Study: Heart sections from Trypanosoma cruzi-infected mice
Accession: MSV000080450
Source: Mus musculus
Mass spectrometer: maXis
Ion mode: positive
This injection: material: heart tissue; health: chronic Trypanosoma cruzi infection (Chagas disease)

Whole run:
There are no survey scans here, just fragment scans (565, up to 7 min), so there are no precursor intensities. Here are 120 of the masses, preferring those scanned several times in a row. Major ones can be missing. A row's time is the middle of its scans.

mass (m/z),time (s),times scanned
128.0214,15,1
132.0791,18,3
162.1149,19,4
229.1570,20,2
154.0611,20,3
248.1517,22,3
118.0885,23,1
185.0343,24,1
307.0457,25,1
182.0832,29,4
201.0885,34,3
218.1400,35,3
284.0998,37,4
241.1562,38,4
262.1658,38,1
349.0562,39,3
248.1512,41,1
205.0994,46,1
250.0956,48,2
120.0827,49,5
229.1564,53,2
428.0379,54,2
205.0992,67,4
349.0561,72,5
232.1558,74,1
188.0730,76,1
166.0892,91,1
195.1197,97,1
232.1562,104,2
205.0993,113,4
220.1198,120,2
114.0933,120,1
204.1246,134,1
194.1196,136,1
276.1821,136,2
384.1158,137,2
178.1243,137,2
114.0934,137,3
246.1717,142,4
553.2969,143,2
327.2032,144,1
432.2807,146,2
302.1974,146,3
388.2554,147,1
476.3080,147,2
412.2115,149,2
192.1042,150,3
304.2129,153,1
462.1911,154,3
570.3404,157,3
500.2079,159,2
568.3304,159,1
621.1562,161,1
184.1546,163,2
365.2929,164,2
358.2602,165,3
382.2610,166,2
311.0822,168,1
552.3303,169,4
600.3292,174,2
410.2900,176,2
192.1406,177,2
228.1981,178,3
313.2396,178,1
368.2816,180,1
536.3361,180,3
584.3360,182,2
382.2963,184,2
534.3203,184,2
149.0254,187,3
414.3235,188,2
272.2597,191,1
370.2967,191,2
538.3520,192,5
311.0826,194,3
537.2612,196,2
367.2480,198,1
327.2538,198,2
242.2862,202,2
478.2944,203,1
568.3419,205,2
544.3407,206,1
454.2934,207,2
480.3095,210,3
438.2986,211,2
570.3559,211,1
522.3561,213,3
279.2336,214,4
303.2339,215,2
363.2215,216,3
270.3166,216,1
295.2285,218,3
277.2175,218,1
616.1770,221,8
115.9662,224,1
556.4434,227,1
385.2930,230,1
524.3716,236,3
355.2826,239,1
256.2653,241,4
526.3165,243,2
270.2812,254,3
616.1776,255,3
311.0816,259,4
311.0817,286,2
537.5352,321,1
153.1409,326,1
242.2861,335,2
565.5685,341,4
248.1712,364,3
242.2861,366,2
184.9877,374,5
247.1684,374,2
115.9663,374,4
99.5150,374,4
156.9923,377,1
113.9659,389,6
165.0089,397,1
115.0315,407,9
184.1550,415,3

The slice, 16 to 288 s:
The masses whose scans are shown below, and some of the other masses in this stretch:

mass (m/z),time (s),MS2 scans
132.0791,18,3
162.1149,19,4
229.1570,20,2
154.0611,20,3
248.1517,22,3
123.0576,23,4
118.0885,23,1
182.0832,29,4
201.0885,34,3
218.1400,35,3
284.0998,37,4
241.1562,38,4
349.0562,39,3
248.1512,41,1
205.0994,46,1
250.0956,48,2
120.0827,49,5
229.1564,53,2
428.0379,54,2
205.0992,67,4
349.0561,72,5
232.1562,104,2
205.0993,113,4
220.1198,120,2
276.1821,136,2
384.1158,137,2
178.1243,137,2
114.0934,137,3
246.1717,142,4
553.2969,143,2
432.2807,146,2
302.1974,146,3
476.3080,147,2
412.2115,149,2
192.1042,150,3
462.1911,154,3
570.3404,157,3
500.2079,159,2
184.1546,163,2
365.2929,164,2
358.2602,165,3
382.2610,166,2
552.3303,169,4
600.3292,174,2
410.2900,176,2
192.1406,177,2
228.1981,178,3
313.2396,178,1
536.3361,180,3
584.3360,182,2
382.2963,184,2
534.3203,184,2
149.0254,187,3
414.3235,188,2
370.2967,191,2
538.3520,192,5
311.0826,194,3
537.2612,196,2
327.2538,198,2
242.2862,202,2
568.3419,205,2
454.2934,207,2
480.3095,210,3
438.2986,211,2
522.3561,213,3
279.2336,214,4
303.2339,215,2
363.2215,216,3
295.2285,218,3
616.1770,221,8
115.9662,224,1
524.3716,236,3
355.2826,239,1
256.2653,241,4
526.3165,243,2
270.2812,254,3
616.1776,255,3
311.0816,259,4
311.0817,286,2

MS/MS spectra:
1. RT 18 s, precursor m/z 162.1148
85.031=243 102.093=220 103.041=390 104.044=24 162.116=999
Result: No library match. Formula: undetermined. Precursor loses C3H9N to 103.041, C2H4O2 to 102.093.

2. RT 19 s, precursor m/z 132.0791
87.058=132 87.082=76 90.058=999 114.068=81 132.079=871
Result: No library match. Formula: undetermined. Precursor loses CH3NO to 87.058. Small ions: 87.082 C5H11O+.

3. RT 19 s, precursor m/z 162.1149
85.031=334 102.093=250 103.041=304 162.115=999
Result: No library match. Formula: undetermined. Precursor loses C3H9N to 103.041, C2H4O2 to 102.093.

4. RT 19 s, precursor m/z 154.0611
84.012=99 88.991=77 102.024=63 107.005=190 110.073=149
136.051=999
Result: C6H8N3O2+; most likely C6H7N3O2 as [M+H]+. No structure assigned. A better scan would help confirm this. Estimated probability 0.84.
Assigned peaks:
  136.051 = C6H6N3O+ loss of H2O

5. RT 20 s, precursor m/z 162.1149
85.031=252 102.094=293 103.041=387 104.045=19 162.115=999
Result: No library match. Formula: undetermined. Precursor loses C3H9N to 103.041, C2H4O2 to 102.094.

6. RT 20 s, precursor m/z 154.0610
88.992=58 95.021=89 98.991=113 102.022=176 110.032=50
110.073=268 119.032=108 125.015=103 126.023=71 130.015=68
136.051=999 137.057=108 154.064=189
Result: C6H8N3O2+; most likely C6H7N3O2 as [M+H]+. No structure assigned. A better scan would help confirm this. Estimated probability 0.85.
Candidates for C6H7N3O2 [M+H]+, with the chance of each:
  16% pyrazin-2-ylmethylcarbamic acid, O=C(O)NCc1cnccn1
  3% 2-(1H-imidazol-5-yl)ethenylcarbamic acid, O=C(O)NC=Cc1cnc[nH]1
  81% other
Assigned peaks:
  136.051 = C6H6N3O+ loss of H2O

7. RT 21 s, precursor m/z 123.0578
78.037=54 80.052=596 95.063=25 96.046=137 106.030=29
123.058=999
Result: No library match. Formula: undetermined. Precursor loses HCN to 96.046, HNCO to 80.052.

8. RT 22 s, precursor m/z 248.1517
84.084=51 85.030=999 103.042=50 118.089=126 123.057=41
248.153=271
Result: Tentative composition C11H22NO5+. A better scan would help confirm this. Much of the strong signal is not assigned to this ion.

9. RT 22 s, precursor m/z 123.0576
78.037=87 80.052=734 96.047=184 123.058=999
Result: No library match. Formula: undetermined. Precursor loses HCN to 96.047, HNCO to 80.052, CH3NO to 78.037.

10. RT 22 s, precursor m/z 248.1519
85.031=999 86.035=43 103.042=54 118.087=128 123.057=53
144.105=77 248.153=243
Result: Tentative composition C11H22NO5+. A better scan would help confirm this. Much of the strong signal is not assigned to this ion.

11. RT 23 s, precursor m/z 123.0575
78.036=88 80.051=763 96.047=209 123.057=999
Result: Tentative composition C4H12O2P+. Possibly formed in the source.

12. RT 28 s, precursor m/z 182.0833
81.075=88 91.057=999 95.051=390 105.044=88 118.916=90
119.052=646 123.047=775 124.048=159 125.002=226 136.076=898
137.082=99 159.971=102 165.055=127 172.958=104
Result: Composition C9H12NO3+; not identified further. A better scan would help confirm this. Much of the strong signal is not assigned to this ion.

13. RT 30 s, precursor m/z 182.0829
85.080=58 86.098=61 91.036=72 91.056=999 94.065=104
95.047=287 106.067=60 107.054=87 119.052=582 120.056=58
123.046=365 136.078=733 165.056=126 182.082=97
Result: Composition C9H12NO3+; not identified further. A better scan would help confirm this. Much of the strong signal is not assigned to this ion.

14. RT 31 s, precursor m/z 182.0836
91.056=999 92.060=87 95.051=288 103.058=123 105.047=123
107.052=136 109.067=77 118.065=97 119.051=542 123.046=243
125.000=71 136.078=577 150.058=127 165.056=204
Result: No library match. Ranked ion formulas (unconfirmed): C6H16NO3S+ 0.29. Precursor loses NH3 to 165.056, CH4O to 150.058, CH2O2 to 136.078, C2H5NO2 to 107.052.

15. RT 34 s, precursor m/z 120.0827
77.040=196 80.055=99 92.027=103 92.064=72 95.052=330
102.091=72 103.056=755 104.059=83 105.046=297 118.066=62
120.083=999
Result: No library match. Formula: undetermined. Precursor loses NH3 to 103.056. Small ions: 118.066 C8H8N+.

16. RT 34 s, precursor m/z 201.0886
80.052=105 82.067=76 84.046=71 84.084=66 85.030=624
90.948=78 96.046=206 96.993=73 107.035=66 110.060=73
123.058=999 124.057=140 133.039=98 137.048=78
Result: Tentative composition C8H13N2O4+. A better scan would help confirm this. Much of the strong signal is not assigned to this ion.

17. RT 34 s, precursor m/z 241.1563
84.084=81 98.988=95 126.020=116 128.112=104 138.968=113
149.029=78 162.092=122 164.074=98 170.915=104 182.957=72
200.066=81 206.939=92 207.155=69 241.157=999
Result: Tentative composition C12H21N2O3+. A better scan would help confirm this.

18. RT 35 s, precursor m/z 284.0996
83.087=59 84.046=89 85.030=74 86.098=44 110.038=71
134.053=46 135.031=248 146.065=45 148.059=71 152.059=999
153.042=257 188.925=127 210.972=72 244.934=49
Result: C10H14N5O5+; most likely C10H13N5O5 as [M+H]+. No structure assigned. A better scan would help confirm this. Estimated probability 0.85.
Candidates for C10H13N5O5 [M+H]+, with the chance of each:
  23% Guanosine, Nc1nc2c(ncn2C2OC(CO)C(O)C2O)c(=O)[nH]1
  3% 7-beta-Ribofuranosylguanine, Nc1nc2ncn(C3OC(CO)C(O)C3O)c2c(=O)[nH]1
  3% Crotonoside, Nc1nc(O)nc2c1ncn2C1OC(CO)C(O)C1O
  71% other
Assigned peaks:
  85.030 = C4H5O2+
  135.031 = C5H3N4O+
  153.042 = C5H5N4O2+

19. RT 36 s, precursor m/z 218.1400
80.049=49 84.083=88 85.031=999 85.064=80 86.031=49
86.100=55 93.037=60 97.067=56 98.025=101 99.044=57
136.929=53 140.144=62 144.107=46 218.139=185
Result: Composition C10H20NO4+; not identified further. Much of the strong signal is not assigned to this ion.

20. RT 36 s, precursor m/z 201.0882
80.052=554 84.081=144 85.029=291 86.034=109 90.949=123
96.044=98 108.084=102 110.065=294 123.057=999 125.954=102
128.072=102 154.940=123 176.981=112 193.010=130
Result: Tentative composition C8H13N2O4+. A better scan would help confirm this.

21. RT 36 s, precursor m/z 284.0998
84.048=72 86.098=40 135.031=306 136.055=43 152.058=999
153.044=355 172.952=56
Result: C10H14N5O5+; most likely C10H13N5O5 as [M+H]+. No structure assigned. Estimated probability 0.95. Class: Purine nucleosides.
Candidates for C10H13N5O5 [M+H]+, with the chance of each:
  41% Guanosine, Nc1nc2c(ncn2C2OC(CO)C(O)C2O)c(=O)[nH]1
  59% other

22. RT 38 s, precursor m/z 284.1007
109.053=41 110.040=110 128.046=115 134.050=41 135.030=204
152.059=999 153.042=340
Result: C10H14N5O5+; most likely C10H13N5O5 as [M+H]+. No structure assigned. Estimated probability 0.97. Class: Purine nucleosides.
Candidates for C10H13N5O5 [M+H]+, with the chance of each:
  42% Guanosine, Nc1nc2c(ncn2C2OC(CO)C(O)C2O)c(=O)[nH]1
  58% other
Assigned peaks:
  128.046 = C4H6N3O2+

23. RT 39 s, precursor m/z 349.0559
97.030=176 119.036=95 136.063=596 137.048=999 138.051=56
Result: [M+H]+ of C10H13N4O8P; best candidate, uncertain: Inosine-5'-monophosphate, O=c1nc[nH]c2c1ncn2C1OC(COP(=O)(O)O)C(O)C1O. Estimated probability 0.67. Class: Purine nucleotides.
Candidates for C10H13N4O8P [M+H]+, with the chance of each:
  67% Inosine-5'-monophosphate, O=c1nc[nH]c2c1ncn2C1OC(COP(=O)(O)O)C(O)C1O
  33% other
Assigned peaks:
  97.030 = C5H5O2+

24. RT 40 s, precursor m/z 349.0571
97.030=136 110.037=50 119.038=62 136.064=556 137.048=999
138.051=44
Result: Formula C10H13N4O8P, ion [M+H]+. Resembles Inosine-5'-monophosphate (n1(C2OC(COP(=O)(O)O)C(O)C2O)cnc2c(=O)[nH]cnc21) but not peak for peak; possibly an isomer. Compound class: Nucleosides, nucleotides, and analogues / Purine nucleotides.

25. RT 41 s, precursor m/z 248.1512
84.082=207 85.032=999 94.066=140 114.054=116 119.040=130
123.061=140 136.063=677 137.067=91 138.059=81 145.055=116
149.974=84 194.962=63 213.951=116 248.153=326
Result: Tentative composition C11H22NO5+. A better scan would help confirm this. Much of the strong signal is not assigned to this ion.

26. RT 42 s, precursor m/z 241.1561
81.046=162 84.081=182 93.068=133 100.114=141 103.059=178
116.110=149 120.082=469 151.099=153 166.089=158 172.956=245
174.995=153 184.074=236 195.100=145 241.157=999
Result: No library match. Formula: undetermined. Small ions: 120.082 C8H10N+, 84.081 C5H10N+, 81.046 C4H5N2+. Possible markers: 120.082 (phenylalanine immonium), 84.081 (lysine or pipecolate immonium).

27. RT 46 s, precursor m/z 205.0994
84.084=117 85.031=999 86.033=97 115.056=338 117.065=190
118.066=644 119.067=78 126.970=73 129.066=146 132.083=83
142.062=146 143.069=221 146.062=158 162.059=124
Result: Composition C11H13N2O2+; not identified further. A better scan would help confirm this.

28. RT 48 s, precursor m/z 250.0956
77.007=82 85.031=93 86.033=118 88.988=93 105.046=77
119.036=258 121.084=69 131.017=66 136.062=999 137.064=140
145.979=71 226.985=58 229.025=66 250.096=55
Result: C10H12N5O3+; most likely C10H11N5O3 as [M+H]+. No structure assigned. A better scan would help confirm this. Estimated probability 0.82.
Assigned peaks:
  105.046 = C6H5N2+
  119.036 = C5H3N4+
  136.062 = C5H6N5+
  250.096 = C10H12N5O3+ precursor

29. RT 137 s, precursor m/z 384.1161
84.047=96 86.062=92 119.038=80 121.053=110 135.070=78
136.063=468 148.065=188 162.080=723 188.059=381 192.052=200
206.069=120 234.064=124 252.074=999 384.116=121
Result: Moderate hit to S-N6-succinyladenosine, O=C(O)CC(Nc1ncnc2c1ncn2C1OC(CO)C(O)C1O)C(=O)O; C14H17N5O8 as [M+H]+. The formula is firmer than the structure. Belongs to Nucleosides, nucleotides, and analogues / Purine nucleosides.
Assigned peaks:
  234.064 = C9H8N5O3+
  252.074 = C9H10N5O4+
  384.116 = C14H18N5O8+ precursor

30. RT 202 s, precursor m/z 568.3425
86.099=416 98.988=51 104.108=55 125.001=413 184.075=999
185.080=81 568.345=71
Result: lysophosphatidylcholine; LPC 22:6; C30H50NO7P; [M+H]+.
Assigned peaks:
  104.108 = C5H14NO+
  125.001 = C2H6O4P+
  568.345 = C30H51NO7P+ precursor

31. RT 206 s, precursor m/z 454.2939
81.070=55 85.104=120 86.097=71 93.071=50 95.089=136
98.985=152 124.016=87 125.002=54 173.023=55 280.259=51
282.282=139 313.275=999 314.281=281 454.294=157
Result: [M+H]+ of LPE 16:0, C21H44NO7P (rule-based lipid annotation).
Assigned peaks:
  81.070 = C6H9+
  93.071 = C7H9+
  98.985 = H4O4P+
  124.016 = C2H7NO3P+
  282.282 = C18H36NO+
  313.275 = C19H37O3+
  454.294 = C21H45NO7P+ precursor

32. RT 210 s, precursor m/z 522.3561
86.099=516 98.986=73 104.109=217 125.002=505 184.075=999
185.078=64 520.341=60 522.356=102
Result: Composition C26H53NO7P+; not identified further. Estimated probability 1.00. Class: Glycerophospholipids.

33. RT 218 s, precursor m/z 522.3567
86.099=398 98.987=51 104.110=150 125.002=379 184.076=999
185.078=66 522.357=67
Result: Composition C26H53NO7P+; not identified further. Estimated probability 1.00.
Assigned peaks:
  184.076 = C12H10NO+
  522.357 = C26H53NO7P+ precursor

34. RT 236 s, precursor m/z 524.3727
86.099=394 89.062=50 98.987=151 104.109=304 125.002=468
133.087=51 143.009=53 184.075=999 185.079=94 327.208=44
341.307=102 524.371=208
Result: [M+H]+ of LPC 18:0, C26H54NO7P; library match, given at the level the spectrum supports.
Assigned peaks:
  143.009 = C2H8O5P+
  341.307 = C21H41O3+
  524.371 = C26H55NO7P+ precursor

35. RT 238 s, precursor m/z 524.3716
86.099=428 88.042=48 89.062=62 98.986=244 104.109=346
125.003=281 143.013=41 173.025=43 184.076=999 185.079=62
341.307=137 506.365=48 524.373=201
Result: Composition C26H55NO7P+; not identified further. Estimated probability 1.00. Class: Glycerophospholipids.
Assigned peaks:
  184.076 = C12H10NO+
  341.307 = C21H41O3+
  506.365 = C26H53NO6P+ loss of H2O
  524.373 = C26H55NO7P+ precursor

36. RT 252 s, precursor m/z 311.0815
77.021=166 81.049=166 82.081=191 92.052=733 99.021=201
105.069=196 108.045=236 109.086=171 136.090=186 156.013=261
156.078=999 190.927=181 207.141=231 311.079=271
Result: [M+H]+ of C12H14N4O4S: Sulfadimethoxine, COc1cc(NS(=O)(=O)c2ccc(N)cc2)nc(OC)n1, or an isomer much like it. Estimated probability 0.95. Class: Benzene and substituted derivatives.
Candidates for C12H14N4O4S [M+H]+, with the chance of each:
  45% Sulfadimethoxine, COc1cc(NS(=O)(=O)c2ccc(N)cc2)nc(OC)n1
  4% Sulfadoxine, COc1ncnc(NS(=O)(=O)c2ccc(N)cc2)c1OC
  3% sulphamoprine, COc1cc(OC)nc(NS(=O)(=O)c2ccc(N)cc2)n1
  48% other
Assigned peaks:
  92.052 = C3H10NS+
  105.069 = C8H9+
  108.045 = C6H6NO+
  156.013 = C6H6NO2S+
  311.079 = C12H15N4O4S+ precursor

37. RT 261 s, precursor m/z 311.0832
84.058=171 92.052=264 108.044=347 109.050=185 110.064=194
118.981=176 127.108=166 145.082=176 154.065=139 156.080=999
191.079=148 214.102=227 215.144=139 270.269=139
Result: [M+H]+ of C12H14N4O4S: Sulfadimethoxine, COc1cc(NS(=O)(=O)c2ccc(N)cc2)nc(OC)n1, or an isomer much like it. Estimated probability 0.99. Class: Benzene and substituted derivatives.
Candidates for C12H14N4O4S [M+H]+, with the chance of each:
  45% Sulfadimethoxine, COc1cc(NS(=O)(=O)c2ccc(N)cc2)nc(OC)n1
  7% Sulfadoxine, COc1ncnc(NS(=O)(=O)c2ccc(N)cc2)c1OC
  4% sulphamoprine, COc1cc(OC)nc(NS(=O)(=O)c2ccc(N)cc2)n1
  44% other
Assigned peaks:
  92.052 = C3H10NS+
  108.044 = C6H6NO+
  118.981 = C3H3O3S+
  156.080 = C11H10N+
  191.079 = C5H11N4O4+

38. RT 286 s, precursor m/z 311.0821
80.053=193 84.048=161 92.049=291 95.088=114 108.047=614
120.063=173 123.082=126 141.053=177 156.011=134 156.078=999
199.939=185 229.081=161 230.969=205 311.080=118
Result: [M+H]+ of C12H14N4O4S: Sulfadimethoxine, COc1cc(NS(=O)(=O)c2ccc(N)cc2)nc(OC)n1, or an isomer much like it. Estimated probability 1.00. Class: Benzene and substituted derivatives.
Candidates for C12H14N4O4S [M+H]+, with the chance of each:
  34% Sulfadimethoxine, COc1cc(NS(=O)(=O)c2ccc(N)cc2)nc(OC)n1
  7% sulphamoprine, COc1cc(OC)nc(NS(=O)(=O)c2ccc(N)cc2)n1
  6% Sulfadoxine, COc1ncnc(NS(=O)(=O)c2ccc(N)cc2)c1OC
  53% other
Assigned peaks:
  92.049 = C6H6N+
  123.082 = C8H11O+
  156.011 = C6H6NO2S+
  156.078 = C6H10N3O2+
  311.080 = C12H15N4O4S+ precursor

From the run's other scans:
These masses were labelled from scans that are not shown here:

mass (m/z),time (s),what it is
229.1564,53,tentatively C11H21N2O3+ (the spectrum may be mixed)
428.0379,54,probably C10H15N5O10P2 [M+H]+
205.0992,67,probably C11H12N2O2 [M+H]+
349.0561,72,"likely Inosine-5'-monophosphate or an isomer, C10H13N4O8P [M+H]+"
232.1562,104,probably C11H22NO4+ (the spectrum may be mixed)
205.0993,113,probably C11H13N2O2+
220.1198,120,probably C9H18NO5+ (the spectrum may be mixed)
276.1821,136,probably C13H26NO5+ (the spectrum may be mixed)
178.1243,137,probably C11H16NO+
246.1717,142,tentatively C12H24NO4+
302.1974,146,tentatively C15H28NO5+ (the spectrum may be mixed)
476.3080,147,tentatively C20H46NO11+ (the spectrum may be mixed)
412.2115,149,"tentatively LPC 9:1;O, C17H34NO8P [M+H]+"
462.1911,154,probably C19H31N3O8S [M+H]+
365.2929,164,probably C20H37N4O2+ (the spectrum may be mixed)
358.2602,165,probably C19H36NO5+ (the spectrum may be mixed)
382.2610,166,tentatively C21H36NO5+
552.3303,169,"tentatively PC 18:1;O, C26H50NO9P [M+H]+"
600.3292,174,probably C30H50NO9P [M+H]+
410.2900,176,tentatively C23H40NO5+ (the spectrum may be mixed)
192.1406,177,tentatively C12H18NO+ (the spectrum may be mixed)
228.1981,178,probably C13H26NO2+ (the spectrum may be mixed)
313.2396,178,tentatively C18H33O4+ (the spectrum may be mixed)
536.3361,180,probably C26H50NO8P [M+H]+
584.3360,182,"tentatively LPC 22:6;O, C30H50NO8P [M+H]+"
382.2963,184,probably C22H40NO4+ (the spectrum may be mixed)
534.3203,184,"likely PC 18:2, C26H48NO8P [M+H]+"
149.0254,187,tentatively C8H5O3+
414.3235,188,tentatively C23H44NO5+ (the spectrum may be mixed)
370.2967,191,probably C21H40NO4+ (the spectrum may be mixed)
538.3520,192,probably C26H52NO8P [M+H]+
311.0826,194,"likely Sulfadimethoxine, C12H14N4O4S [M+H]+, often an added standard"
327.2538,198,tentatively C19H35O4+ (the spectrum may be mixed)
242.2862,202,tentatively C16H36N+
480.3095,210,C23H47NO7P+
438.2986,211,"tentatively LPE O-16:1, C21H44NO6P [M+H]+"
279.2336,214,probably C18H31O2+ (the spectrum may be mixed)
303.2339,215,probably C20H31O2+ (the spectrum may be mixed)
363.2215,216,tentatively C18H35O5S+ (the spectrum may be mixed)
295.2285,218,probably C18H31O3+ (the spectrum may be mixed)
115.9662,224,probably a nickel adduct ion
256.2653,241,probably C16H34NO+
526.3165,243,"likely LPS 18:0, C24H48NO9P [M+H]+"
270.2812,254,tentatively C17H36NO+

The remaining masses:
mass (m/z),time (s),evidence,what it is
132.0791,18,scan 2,unknown
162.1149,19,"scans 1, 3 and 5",unknown
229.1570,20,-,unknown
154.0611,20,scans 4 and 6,probably C6H7N3O2 [M+H]+
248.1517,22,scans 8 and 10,tentatively C11H22NO5+ (the spectrum may be mixed)
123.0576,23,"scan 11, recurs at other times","tentatively C4H12O2P+ (perhaps background, or a peak's tail)"
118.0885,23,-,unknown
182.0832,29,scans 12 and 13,probably C9H12NO3+ (the spectrum may be mixed)
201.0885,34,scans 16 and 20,tentatively C8H13N2O4+ (the spectrum may be mixed)
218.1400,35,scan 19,probably C10H20NO4+ (the spectrum may be mixed)
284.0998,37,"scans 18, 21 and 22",probably C10H13N5O5 [M+H]+
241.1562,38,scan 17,tentatively C12H21N2O3+
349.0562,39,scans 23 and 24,"tentatively Inosine-5'-monophosphate, C10H13N4O8P [M+H]+"
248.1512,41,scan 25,tentatively C11H22NO5+ (the spectrum may be mixed)
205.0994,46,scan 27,probably C11H13N2O2+
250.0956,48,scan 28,probably C10H11N5O3 [M+H]+
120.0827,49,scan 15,unknown
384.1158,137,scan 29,"tentatively S-N6-succinyladenosine or an isomer, C14H17N5O8 [M+H]+"
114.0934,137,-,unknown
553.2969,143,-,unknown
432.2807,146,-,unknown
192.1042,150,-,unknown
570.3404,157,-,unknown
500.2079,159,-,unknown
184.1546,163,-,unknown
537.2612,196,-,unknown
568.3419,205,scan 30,"LPC 22:6, C30H50NO7P [M+H]+"
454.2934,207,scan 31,"LPE 16:0, C21H44NO7P [M+H]+"
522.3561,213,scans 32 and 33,C26H53NO7P+
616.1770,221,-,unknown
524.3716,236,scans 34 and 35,"putatively LPC 18:0, C26H54NO7P [M+H]+"
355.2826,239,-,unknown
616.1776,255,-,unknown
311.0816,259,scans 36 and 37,"Sulfadimethoxine or an isomer, C12H14N4O4S [M+H]+, often an added standard"
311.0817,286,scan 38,"Sulfadimethoxine or an isomer, C12H14N4O4S [M+H]+, often an added standard"